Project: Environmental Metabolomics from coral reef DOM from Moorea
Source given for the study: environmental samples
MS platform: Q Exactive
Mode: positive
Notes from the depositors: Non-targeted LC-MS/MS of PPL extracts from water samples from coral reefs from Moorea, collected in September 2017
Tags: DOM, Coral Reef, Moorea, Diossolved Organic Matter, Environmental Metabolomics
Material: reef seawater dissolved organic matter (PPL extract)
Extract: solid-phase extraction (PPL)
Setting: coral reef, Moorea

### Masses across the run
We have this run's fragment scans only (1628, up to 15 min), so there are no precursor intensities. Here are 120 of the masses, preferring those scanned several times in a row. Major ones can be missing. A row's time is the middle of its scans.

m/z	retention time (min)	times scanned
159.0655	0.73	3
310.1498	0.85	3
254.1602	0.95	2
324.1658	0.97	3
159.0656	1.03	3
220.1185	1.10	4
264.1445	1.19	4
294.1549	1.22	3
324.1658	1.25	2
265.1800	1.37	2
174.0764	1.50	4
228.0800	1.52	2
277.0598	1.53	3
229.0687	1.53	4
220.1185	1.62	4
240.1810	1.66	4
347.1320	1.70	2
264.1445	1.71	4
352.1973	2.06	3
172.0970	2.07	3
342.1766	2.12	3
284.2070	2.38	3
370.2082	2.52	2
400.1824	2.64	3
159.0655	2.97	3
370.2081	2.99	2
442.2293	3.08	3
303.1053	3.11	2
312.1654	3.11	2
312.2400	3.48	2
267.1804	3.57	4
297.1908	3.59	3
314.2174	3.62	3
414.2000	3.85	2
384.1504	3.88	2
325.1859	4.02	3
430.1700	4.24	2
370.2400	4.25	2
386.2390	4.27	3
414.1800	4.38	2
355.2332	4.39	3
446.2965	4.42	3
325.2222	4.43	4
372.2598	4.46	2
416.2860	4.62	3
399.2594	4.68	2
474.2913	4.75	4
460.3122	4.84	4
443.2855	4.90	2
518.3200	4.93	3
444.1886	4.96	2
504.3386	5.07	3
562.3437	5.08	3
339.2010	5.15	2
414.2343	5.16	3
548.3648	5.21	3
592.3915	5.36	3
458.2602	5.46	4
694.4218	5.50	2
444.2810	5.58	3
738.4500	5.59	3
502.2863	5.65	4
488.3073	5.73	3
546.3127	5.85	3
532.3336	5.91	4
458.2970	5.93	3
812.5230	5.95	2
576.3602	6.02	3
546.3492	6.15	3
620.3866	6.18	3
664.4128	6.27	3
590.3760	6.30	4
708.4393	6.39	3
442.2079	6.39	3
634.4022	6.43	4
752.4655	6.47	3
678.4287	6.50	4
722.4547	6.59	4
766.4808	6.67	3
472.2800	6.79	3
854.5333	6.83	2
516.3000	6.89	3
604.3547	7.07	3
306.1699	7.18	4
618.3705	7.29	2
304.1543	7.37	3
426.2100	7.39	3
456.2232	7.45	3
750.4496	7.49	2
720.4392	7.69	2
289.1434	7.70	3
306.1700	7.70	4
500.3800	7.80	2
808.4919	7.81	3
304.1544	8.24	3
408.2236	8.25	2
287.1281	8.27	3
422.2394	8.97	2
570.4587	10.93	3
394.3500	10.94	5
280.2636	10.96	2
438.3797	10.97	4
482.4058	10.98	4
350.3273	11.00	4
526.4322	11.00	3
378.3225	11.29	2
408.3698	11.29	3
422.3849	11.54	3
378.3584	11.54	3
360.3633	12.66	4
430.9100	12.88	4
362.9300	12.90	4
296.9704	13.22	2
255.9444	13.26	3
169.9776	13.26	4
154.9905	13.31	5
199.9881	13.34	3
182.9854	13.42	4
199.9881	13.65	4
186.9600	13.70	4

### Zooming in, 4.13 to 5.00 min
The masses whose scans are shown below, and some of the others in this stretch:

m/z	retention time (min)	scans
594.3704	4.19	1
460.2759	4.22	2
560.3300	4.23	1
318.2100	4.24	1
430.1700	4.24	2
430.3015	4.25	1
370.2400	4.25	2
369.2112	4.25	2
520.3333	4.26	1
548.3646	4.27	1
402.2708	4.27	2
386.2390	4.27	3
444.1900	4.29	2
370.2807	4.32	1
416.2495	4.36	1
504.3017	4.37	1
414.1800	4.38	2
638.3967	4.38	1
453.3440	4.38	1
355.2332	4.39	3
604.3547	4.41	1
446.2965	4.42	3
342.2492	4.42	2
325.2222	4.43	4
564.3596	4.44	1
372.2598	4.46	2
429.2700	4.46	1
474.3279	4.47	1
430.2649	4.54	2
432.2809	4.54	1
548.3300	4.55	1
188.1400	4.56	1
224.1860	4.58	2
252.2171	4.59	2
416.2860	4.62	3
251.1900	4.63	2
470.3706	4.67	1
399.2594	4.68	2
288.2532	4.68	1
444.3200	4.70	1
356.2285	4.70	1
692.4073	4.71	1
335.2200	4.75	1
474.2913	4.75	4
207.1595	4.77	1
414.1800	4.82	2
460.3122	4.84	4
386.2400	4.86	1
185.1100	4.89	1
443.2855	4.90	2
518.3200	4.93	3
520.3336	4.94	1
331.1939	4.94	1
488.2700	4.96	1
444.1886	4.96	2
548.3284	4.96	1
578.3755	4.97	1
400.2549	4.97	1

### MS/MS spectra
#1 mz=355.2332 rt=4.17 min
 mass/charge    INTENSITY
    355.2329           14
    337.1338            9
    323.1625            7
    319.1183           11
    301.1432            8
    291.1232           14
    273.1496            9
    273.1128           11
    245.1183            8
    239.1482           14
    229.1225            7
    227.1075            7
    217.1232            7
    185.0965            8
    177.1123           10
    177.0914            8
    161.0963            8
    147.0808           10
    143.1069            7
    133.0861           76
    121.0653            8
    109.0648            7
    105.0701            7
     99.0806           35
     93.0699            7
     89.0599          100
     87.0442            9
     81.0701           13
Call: Ion C16H35O8+, likely [M+H]+ of C16H34O8; structure open.
Fragment ions:
81.0701 C6H9+
87.0442 C4H7O2+
89.0599 C4H9O2+
93.0699 C7H9+
99.0806 C6H11O+
105.0701 C8H9+
109.0648 C7H9O+
121.0653 C8H9O+
143.1069 C8H15O2+
147.0808 C10H11O+
161.0963 C11H13O+
177.0914 C11H13O2+
177.1123 C8H17O4+
185.0965 C13H13O+
355.2329 C16H35O8+ (precursor)

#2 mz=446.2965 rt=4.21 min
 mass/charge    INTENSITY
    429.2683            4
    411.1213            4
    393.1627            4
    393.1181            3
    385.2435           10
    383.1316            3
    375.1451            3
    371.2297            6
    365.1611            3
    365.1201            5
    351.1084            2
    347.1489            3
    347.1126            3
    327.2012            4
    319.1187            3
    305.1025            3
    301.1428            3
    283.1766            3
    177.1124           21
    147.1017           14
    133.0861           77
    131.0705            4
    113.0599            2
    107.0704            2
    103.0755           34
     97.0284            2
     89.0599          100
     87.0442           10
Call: Ion C19H44NO10+, likely [M+NH4]+ of C19H40O10; structure open. Class: Organooxygen compounds.
Chance of each structure for C19H40O10 [M+NH4]+:
nonaethylene glycol monomethyl ether, COCCOCCOCCOCCOCCOCCOCCOCCOCCO (0.12)
CC(O)COCCOCCOCCOCCOCCOCCOCCOCCO (0.03)
not listed (0.85)
Fragment ions:
87.0442 C4H7O2+
89.0599 C4H9O2+
103.0755 C5H11O2+
131.0705 C6H11O3+
147.1017 C7H15O3+
177.1124 C8H17O4+
327.2012 C14H31O8+
385.2435 C17H37O9+

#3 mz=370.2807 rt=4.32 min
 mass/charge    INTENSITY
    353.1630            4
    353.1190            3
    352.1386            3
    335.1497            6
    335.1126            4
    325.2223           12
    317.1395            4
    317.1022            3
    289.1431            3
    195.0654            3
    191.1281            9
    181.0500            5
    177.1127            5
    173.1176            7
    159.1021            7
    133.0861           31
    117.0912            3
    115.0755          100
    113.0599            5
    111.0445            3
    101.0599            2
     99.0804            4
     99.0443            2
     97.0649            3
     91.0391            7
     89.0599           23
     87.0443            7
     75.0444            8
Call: Ion formula probably C17H40NO7+. The call may need more than this one scan.
Fragment ions:
75.0444 C3H7O2+
87.0443 C4H7O2+
89.0599 C4H9O2+
91.0391 C3H7O3+
113.0599 C6H9O2+
115.0755 C6H11O2+
159.1021 C8H15O3+
173.1176 C9H17O3+
177.1127 C8H17O4+
191.1281 C9H19O4+
325.2223 C15H33O7+

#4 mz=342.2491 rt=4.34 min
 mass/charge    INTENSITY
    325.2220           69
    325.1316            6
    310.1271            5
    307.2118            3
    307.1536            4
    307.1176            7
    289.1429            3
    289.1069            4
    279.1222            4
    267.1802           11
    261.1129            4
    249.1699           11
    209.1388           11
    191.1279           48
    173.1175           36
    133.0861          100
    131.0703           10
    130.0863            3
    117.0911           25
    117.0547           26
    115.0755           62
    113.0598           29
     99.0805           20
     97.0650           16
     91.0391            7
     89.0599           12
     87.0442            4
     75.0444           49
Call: Ion C15H36NO7+, likely [M+NH4]+ of C15H32O7; structure open.
Chance of each structure for C15H32O7 [M+NH4]+:
CC(O)COCC(COCC(C)OCC(C)O)OCC(C)O (0.12)
not listed (0.88)
Fragment ions:
75.0444 C3H7O2+
89.0599 C4H9O2+
91.0391 C3H7O3+
97.0650 C6H9O+
99.0805 C6H11O+
113.0598 C6H9O2+
115.0755 C6H11O2+
117.0547 C5H9O3+
117.0911 C6H13O2+
131.0703 C6H11O3+
173.1175 C9H17O3+
209.1388 C9H21O5+
249.1699 C12H25O5+
267.1802 C12H27O6+
325.2220 C15H33O7+

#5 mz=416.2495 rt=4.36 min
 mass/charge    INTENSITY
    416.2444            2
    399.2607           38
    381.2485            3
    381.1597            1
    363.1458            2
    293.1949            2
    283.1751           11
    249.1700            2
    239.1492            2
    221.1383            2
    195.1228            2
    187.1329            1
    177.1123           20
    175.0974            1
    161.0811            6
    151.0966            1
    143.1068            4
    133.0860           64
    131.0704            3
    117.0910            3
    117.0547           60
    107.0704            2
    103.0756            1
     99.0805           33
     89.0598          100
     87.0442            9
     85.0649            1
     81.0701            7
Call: Ion C17H38NO10+, likely [M+NH4]+ of C17H34O10; structure open.
Chance of each structure for C17H34O10 [M+NH4]+:
O=C(O)CCOCCOCCOCCOCCOCCOCCOCCO (0.09)
COC(=O)COCCOCCOCCOCCOCCOCCOCCO (0.09)
not listed (0.82)
Fragment ions:
81.0701 C6H9+
87.0442 C4H7O2+
89.0598 C4H9O2+
99.0805 C6H11O+
117.0547 C5H9O3+
143.1068 C8H15O2+
161.0811 C7H13O4+
177.1123 C8H17O4+
283.1751 C12H27O7+

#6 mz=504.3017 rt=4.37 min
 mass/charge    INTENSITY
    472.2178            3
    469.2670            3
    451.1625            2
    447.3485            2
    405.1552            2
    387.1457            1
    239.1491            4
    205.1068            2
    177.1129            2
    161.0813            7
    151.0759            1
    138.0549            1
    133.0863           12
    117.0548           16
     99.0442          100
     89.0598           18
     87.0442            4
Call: Ion C21H46NO12+, likely [M+NH4]+ of C21H42O12; structure open.
Chance of each structure for C21H42O12 [M+NH4]+:
O=C(O)CCOCCOCCOCCOCCOCCOCCOCCOCCOCCO (0.26)
O=C(CCOCCOCCOCCOCCOCCOCCOCCOCCO)OCCO (in silico) (0.07)
not listed (0.67)
Fragment ions:
89.0598 C4H9O2+
99.0442 C5H7O2+
117.0548 C5H9O3+
161.0813 C7H13O4+

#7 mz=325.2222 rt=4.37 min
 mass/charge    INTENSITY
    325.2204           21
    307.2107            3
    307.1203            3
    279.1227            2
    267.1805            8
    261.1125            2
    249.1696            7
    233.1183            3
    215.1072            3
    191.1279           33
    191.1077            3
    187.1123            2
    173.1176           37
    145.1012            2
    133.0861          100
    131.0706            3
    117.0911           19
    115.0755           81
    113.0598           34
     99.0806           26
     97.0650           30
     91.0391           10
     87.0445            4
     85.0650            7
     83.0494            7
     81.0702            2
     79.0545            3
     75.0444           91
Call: Elutes with scan 4, and the two masses fit one molecule, C15H32O7, as [M+NH4]+ there and [M+H]+ here. The ion is then C15H33O7+.
Chance of each structure for C15H32O7 [M+H]+:
CC(O)COCC(COCC(C)OCC(C)O)OCC(C)O (0.12)
CC(O)COC(C)COCC(O)COC(C)COC(C)CO (0.05)
not listed (0.83)
Fragment ions:
75.0444 C3H7O2+
83.0494 C5H7O+
85.0650 C5H9O+
87.0445 C4H7O2+
91.0391 C3H7O3+
97.0650 C6H9O+
99.0806 C6H11O+
113.0598 C6H9O2+
115.0755 C6H11O2+
117.0911 C6H13O2+
173.1176 C9H17O3+
191.1279 C9H19O4+
249.1696 C12H25O5+
267.1805 C12H27O6+
325.2204 C15H33O7+ (precursor)

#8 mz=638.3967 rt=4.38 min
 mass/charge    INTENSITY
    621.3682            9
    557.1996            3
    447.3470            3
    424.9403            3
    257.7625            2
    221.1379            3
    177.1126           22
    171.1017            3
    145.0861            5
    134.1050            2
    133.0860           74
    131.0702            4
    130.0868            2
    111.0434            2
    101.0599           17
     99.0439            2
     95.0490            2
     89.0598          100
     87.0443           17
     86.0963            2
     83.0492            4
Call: Ion C27H60NO15+, likely [M+NH4]+ of C27H56O15; structure open. Class: Glycerolipids.
Chance of each structure for C27H56O15 [M+NH4]+:
OCCOCCOCCOCCOCCOCCOCCOCCOCCOCCOCCOCOCCOCCO (0.11)
OCCOCCOCCOCCOCCOCCOCC(O)COCCOCCOCCOCCOCCOCCO (in silico) (0.10)
not listed (0.79)
Fragment ions:
83.0492 C5H7O+
87.0443 C4H7O2+
89.0598 C4H9O2+
101.0599 C5H9O2+
131.0702 C6H11O3+
145.0861 C7H13O3+
177.1126 C8H17O4+

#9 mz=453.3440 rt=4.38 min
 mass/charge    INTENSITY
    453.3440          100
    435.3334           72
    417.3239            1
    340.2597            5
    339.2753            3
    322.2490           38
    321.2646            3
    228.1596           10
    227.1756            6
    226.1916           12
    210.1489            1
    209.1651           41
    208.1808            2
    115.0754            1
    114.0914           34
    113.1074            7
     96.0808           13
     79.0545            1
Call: Ion formula C24H45N4O4+; adduct and structure open. Class: Lactams.
Fragment ions:
96.0808 C6H10N+
113.1074 C6H13N2+
114.0914 C6H12NO+
209.1651 C12H21N2O+
226.1916 C12H24N3O+
227.1756 C12H23N2O2+
228.1596 C12H22NO3+
322.2490 C18H32N3O2+
339.2753 C18H35N4O2+
340.2597 C18H34N3O3+
435.3334 C24H43N4O3+
453.3440 C24H45N4O4+ (precursor)

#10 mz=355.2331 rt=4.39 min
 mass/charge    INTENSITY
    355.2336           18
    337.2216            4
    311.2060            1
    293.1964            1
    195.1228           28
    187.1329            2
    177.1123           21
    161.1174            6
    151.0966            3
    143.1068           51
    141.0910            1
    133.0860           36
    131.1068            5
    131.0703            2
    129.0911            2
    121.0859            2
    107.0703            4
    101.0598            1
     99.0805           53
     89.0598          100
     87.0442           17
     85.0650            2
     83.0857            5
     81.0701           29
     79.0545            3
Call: Ion C16H35O8+, likely [M+H]+ of C16H34O8; structure open. Class: Organooxygen compounds.
Chance of each structure for C16H34O8 [M+H]+:
CCC(CO)(COCCOCCO)COCCOCCOCCO (in silico) (0.15)
not listed (0.85)
Fragment ions:
81.0701 C6H9+
83.0857 C6H11+
87.0442 C4H7O2+
89.0598 C4H9O2+
99.0805 C6H11O+
131.1068 C7H15O2+
143.1068 C8H15O2+
161.1174 C8H17O3+
177.1123 C8H17O4+
195.1228 C8H19O5+
355.2336 C16H35O8+ (precursor)

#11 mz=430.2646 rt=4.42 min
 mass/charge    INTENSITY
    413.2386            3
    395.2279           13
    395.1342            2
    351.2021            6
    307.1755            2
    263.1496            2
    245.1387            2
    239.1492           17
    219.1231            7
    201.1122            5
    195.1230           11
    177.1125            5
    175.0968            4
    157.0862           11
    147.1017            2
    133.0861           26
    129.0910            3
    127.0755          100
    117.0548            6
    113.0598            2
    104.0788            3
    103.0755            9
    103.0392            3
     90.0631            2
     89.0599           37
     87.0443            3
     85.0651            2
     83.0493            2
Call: Ion C18H40NO10+, likely [M+NH4]+ of C18H36O10; structure open.
Fragment ions:
89.0599 C4H9O2+
103.0755 C5H11O2+
117.0548 C5H9O3+
127.0755 C7H11O2+
157.0862 C8H13O3+
177.1125 C8H17O4+
195.1230 C8H19O5+
201.1122 C10H17O4+
219.1231 C10H19O5+
239.1492 C10H23O6+
351.2021 C16H31O8+
395.2279 C18H35O9+

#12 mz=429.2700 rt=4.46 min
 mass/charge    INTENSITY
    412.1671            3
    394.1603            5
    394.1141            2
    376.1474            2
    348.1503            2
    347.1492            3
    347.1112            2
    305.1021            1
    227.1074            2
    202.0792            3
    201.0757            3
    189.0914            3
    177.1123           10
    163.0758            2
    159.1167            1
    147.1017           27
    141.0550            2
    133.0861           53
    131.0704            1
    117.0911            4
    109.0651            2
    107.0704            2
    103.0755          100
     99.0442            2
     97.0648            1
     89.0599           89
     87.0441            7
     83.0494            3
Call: This mass peaks at the same time as that of scan 2, and together they fit one molecule, C19H40O10, as [M+NH4]+ there and [M+H]+ here. [M+H]+ of C19H40O10, probably nonaethylene glycol monomethyl ether, COCCOCCOCCOCCOCCOCCOCCOCCOCCO. Class: Organooxygen compounds.
Chance of each structure for C19H40O10 [M+H]+:
nonaethylene glycol monomethyl ether, COCCOCCOCCOCCOCCOCCOCCOCCOCCO (0.75)
not listed (0.25)
Fragment ions:
87.0441 C4H7O2+
89.0599 C4H9O2+
103.0755 C5H11O2+
147.1017 C7H15O3+
177.1123 C8H17O4+

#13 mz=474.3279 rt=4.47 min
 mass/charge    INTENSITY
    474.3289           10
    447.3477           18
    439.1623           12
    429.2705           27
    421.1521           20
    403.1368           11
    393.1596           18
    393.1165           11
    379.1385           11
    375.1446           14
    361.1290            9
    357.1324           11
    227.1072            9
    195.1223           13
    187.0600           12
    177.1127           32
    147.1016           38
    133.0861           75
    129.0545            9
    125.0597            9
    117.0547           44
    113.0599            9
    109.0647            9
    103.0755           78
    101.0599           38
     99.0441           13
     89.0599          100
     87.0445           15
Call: Ion C21H48NO10+, likely [M+NH4]+ of C21H44O10; structure open. Class: Organooxygen compounds.
Fragment ions:
87.0445 C4H7O2+
89.0599 C4H9O2+
99.0441 C5H7O2+
101.0599 C5H9O2+
103.0755 C5H11O2+
109.0647 C7H9O+
113.0599 C6H9O2+
117.0547 C5H9O3+
125.0597 C7H9O2+
129.0545 C6H9O3+
147.1016 C7H15O3+
177.1127 C8H17O4+
187.0600 C8H11O5+
195.1223 C8H19O5+
227.1072 C15H15O2+
429.2705 C19H41O10+
474.3289 C21H48NO10+ (precursor)

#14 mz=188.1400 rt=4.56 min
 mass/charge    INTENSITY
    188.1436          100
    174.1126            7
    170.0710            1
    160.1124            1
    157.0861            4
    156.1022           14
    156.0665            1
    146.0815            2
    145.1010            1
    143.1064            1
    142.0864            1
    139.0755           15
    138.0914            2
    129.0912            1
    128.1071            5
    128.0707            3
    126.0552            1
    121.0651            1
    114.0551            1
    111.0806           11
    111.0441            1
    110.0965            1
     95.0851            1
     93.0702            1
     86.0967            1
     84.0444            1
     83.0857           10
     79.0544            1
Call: Low-mass fragments fit 156.1022 C8H14NO2+, 128.1071 C7H14NO+, 128.0707 C6H10NO2+, 114.0551 C5H8NO2+, 111.0806 C7H11O+, 110.0965 C7H12N+, 93.0702 C7H9+, 86.0967 C5H12N+, 83.0857 C6H11+.

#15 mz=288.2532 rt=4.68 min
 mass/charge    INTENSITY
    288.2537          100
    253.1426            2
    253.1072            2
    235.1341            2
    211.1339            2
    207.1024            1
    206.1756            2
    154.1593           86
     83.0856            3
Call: Ion formula probably C16H34NO3+.
Fragment ions:
154.1593 C10H20N+
288.2537 C16H34NO3+ (precursor)

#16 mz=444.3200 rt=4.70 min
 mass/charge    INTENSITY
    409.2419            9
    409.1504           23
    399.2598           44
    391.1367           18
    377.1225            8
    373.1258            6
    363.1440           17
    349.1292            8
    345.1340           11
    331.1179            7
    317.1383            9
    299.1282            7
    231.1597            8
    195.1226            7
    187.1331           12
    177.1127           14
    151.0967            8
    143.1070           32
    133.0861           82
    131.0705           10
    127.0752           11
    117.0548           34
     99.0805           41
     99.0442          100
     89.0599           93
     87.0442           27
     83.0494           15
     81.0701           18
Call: Low-mass fragments fit 151.0967 C6H15O4+, 143.1070 C8H15O2+, 131.0705 C6H11O3+, 127.0752 C7H11O2+, 117.0548 C5H9O3+, 99.0805 C6H11O+, 99.0442 C5H7O2+, 89.0599 C4H9O2+, 87.0442 C4H7O2+, 83.0494 C5H7O+, 81.0701 C6H9+.

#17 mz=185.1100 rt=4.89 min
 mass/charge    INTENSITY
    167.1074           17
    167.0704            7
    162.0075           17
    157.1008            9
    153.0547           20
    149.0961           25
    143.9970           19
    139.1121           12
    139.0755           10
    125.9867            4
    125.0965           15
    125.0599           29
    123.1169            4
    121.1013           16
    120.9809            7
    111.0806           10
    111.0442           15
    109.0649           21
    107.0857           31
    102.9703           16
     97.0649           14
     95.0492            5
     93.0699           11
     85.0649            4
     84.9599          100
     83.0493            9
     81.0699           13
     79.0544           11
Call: Low-mass fragments fit 121.1013 C9H13+, 107.0857 C8H11+, 93.0699 C7H9+, 81.0699 C6H9+, 79.0544 C6H7+.

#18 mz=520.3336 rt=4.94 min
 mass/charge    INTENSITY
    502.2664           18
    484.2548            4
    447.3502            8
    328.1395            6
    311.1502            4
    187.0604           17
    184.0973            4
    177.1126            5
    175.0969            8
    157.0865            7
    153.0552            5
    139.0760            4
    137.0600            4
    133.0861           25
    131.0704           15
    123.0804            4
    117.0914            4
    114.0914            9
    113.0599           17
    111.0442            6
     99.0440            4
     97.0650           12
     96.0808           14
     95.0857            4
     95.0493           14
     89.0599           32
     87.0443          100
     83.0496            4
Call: [M+NH4]+ of C22H46O12; probably undecaethylene glycol, OCCOCCOCCOCCOCCOCCOCCOCCOCCOCCOCCO or a near isomer.
Chance of each structure for C22H46O12 [M+NH4]+:
undecaethylene glycol, OCCOCCOCCOCCOCCOCCOCCOCCOCCOCCOCCO (0.18)
not listed (0.82)
Fragment ions:
87.0443 C4H7O2+
89.0599 C4H9O2+
95.0493 C6H7O+
95.0857 C7H11+
97.0650 C6H9O+
111.0442 C6H7O2+
113.0599 C6H9O2+
117.0914 C6H13O2+
123.0804 C8H11O+
131.0704 C6H11O3+
137.0600 C8H9O2+
139.0760 C8H11O2+
153.0552 C8H9O3+
157.0865 C8H13O3+
175.0969 C8H15O4+
177.1126 C8H17O4+
187.0604 C8H11O5+

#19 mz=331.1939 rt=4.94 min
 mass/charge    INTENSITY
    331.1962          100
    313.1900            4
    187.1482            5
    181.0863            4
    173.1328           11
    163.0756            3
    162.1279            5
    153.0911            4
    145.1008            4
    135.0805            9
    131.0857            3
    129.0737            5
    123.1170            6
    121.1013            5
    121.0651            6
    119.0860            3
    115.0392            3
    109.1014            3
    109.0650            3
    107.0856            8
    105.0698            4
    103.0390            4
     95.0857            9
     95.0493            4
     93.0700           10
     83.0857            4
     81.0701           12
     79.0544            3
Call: Low-mass fragments fit 173.1328 C13H17+, 162.1279 C11H16N+, 153.0911 C9H13O2+, 131.0857 C10H11+, 123.1170 C9H15+, 121.1013 C9H13+, 121.0651 C8H9O+, 119.0860 C9H11+, 115.0392 C5H7O3+, 109.1014 C8H13+, 109.0650 C7H9O+, 107.0856 C8H11+, 105.0698 C8H9+, 103.0390 C4H7O3+, 95.0857 C7H11+, 95.0493 C6H7O+, 93.0700 C7H9+, 83.0857 C6H11+, 81.0701 C6H9+, 79.0544 C6H7+. Formula candidates: C17H31O4S+ 0.48.

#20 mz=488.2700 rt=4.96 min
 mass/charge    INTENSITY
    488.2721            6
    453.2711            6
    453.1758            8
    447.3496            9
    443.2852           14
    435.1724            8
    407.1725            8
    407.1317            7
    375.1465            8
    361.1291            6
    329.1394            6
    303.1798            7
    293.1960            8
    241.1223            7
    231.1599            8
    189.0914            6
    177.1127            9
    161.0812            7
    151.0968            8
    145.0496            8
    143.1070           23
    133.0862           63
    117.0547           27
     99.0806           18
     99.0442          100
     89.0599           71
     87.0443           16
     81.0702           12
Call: Ion C20H42NO12+, likely [M+NH4]+ of C20H38O12; structure open.
Chance of each structure for C20H38O12 [M+NH4]+:
O=C(O)CCOCCOCCOCCOCCOCCOCCOCCOCCC(=O)O (0.13)
O=C(CCC(=O)OCCOCCOCCOCCO)OCCOCCOCCOCCO (0.03)
not listed (0.84)
Fragment ions:
81.0702 C6H9+
87.0443 C4H7O2+
89.0599 C4H9O2+
99.0442 C5H7O2+
99.0806 C6H11O+
117.0547 C5H9O3+
143.1070 C8H15O2+
145.0496 C6H9O4+
151.0968 C6H15O4+
161.0812 C7H13O4+
177.1127 C8H17O4+
189.0914 C12H13O2+
231.1599 C12H23O4+
241.1223 C16H17O2+
293.1960 C14H29O6+
488.2721 C20H42NO12+ (precursor)

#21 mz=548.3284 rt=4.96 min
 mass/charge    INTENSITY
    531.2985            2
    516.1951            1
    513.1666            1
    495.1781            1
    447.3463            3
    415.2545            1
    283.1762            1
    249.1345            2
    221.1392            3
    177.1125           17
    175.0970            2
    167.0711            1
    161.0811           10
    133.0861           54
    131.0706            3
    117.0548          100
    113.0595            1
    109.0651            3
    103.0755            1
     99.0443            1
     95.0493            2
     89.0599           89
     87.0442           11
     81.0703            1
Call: [M+NH4]+ of C23H46O13, probably COC(=O)COCCOCCOCCOCCOCCOCCOCCOCCOCCOCCO. Class: Carboxylic acids and derivatives.
Chance of each structure for C23H46O13 [M+NH4]+:
COC(=O)COCCOCCOCCOCCOCCOCCOCCOCCOCCOCCO (0.73)
O=C(O)CCOCCOCCOCCOCCOCCOCCOCCOCCOCCOCCO (0.04)
not listed (0.23)
Fragment ions:
87.0442 C4H7O2+
89.0599 C4H9O2+
117.0548 C5H9O3+
161.0811 C7H13O4+
177.1125 C8H17O4+

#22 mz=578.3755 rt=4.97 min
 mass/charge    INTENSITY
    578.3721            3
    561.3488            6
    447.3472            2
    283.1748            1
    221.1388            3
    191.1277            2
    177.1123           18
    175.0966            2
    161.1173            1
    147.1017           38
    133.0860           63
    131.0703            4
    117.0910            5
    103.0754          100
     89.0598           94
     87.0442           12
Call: [M+NH4]+ of C25H52O13, probably COCCOCCOCCOCCOCCOCCOCCOCCOCCOCCOCCOCCO. Class: Organooxygen compounds.
Chance of each structure for C25H52O13 [M+NH4]+:
COCCOCCOCCOCCOCCOCCOCCOCCOCCOCCOCCOCCO (0.70)
not listed (0.30)
Fragment ions:
87.0442 C4H7O2+
89.0598 C4H9O2+
103.0754 C5H11O2+
117.0910 C6H13O2+
147.1017 C7H15O3+
177.1123 C8H17O4+
561.3488 C25H53O13+
578.3721 C25H56NO13+ (precursor)

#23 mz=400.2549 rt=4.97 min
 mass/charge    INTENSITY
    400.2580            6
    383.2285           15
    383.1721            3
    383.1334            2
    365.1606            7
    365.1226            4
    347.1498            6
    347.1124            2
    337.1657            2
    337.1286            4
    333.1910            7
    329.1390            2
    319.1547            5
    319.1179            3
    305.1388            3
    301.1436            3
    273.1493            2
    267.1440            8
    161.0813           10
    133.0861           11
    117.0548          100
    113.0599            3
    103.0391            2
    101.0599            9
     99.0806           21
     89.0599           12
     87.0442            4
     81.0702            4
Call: Ion formula probably C17H38NO9+.
Fragment ions:
81.0702 C6H9+
89.0599 C4H9O2+
99.0806 C6H11O+
101.0599 C5H9O2+
117.0548 C5H9O3+
161.0813 C7H13O4+
267.1440 C11H23O7+
333.1910 C16H29O7+
383.2285 C17H35O9+
400.2580 C17H38NO9+ (precursor)

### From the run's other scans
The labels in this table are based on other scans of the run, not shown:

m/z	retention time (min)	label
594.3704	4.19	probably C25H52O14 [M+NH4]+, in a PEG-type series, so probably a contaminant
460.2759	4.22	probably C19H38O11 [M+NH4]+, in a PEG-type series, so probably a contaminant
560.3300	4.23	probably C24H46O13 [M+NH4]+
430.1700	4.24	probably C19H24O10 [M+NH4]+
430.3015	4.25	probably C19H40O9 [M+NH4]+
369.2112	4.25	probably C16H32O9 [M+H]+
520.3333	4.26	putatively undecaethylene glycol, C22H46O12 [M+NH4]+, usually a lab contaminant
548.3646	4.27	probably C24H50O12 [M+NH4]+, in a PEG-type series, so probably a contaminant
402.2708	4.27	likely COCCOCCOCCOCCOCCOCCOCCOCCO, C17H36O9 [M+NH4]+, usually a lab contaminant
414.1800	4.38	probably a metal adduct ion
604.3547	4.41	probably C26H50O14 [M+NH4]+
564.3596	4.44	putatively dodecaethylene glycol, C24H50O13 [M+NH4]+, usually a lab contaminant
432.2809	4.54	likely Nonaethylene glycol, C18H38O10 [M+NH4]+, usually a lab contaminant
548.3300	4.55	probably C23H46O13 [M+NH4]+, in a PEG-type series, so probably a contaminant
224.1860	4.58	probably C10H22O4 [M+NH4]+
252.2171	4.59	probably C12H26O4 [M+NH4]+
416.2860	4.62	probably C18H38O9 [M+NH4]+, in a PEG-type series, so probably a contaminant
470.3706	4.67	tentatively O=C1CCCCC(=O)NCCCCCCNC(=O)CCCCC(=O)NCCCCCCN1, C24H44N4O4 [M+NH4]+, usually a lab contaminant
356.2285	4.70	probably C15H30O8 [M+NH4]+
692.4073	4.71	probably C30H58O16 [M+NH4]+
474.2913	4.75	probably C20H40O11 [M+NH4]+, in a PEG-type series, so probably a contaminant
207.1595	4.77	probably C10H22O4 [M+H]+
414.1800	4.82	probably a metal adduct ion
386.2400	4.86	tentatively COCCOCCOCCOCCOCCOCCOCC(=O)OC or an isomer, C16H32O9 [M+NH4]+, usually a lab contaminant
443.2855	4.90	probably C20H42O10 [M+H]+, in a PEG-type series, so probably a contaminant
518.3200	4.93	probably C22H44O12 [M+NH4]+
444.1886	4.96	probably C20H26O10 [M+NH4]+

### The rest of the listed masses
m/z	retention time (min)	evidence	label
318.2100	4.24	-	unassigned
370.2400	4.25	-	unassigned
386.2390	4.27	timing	probably [M+NH4]+ of the molecule that gives 369.2112 (C16H32O9)
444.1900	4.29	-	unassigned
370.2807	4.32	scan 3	tentatively C17H40NO7+
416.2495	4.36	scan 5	probably C17H34O10 [M+NH4]+, in a PEG-type series, so probably a contaminant
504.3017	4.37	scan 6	probably C21H42O12 [M+NH4]+, in a PEG-type series, so probably a contaminant
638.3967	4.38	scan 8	probably C27H56O15 [M+NH4]+, in a PEG-type series, so probably a contaminant
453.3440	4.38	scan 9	C24H45N4O4+
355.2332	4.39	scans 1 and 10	probably C16H34O8 [M+H]+, in a PEG-type series, so probably a contaminant
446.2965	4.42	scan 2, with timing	probably [M+NH4]+ of the molecule that gives 429.2700 (likely nonaethylene glycol monomethyl ether), usually a lab contaminant
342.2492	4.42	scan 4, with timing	probably [M+NH4]+ of the molecule that gives 325.2222 (C15H32O7)
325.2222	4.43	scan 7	probably C15H32O7 [M+H]+
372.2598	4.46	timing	probably [M+NH4]+ of the molecule that gives 355.2332 (C16H34O8), in a PEG-type series, so probably a contaminant
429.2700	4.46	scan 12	likely nonaethylene glycol monomethyl ether, C19H40O10 [M+H]+, usually a lab contaminant
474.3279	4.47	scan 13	probably C21H44O10 [M+NH4]+
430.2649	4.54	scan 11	probably C18H36O10 [M+NH4]+, in a PEG-type series, so probably a contaminant
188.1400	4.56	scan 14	unassigned
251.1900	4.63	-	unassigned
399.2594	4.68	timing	probably [M+H]+ of the molecule that gives 416.2860 (C18H38O9), in a PEG-type series, so probably a contaminant
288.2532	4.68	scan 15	tentatively C16H34NO3+
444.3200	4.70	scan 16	unassigned
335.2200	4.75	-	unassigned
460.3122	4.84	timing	probably [M+NH4]+ of the molecule that gives 443.2855 (C20H42O10), in a PEG-type series, so probably a contaminant
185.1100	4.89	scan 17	unassigned
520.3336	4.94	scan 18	likely undecaethylene glycol or an isomer, C22H46O12 [M+NH4]+, usually a lab contaminant
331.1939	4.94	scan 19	unassigned
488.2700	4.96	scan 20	probably C20H38O12 [M+NH4]+
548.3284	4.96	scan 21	likely COC(=O)COCCOCCOCCOCCOCCOCCOCCOCCOCCOCCO, C23H46O13 [M+NH4]+, usually a lab contaminant
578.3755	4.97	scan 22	likely COCCOCCOCCOCCOCCOCCOCCOCCOCCOCCOCCOCCO, C25H52O13 [M+NH4]+, usually a lab contaminant
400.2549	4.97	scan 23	tentatively C17H38NO9+

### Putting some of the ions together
- At 4.25 min, 2 masses probably come from one molecule, C16H32O9: 369.2112 [M+H]+ and 386.2390 [M+NH4]+.
- At 4.39 min, 2 masses probably come from one molecule, C16H34O8, in a PEG-type series, so probably a contaminant: 355.2332 [M+H]+ and 372.2598 [M+NH4]+.
- At 4.43 min, 2 masses probably come from one molecule, C15H32O7: 325.2222 [M+H]+ and 342.2492 [M+NH4]+.
- At 4.46 min, 2 masses probably come from one molecule, likely nonaethylene glycol monomethyl ether (C19H40O10), usually a lab contaminant: 429.2700 [M+H]+ and 446.2965 [M+NH4]+.
- At 4.62 min, 2 masses probably come from one molecule, C18H38O9, in a PEG-type series, so probably a contaminant: 416.2860 [M+NH4]+ and 399.2594 [M+H]+.
- At 4.90 min, 2 masses probably come from one molecule, C20H42O10, in a PEG-type series, so probably a contaminant: 443.2855 [M+H]+ and 460.3122 [M+NH4]+.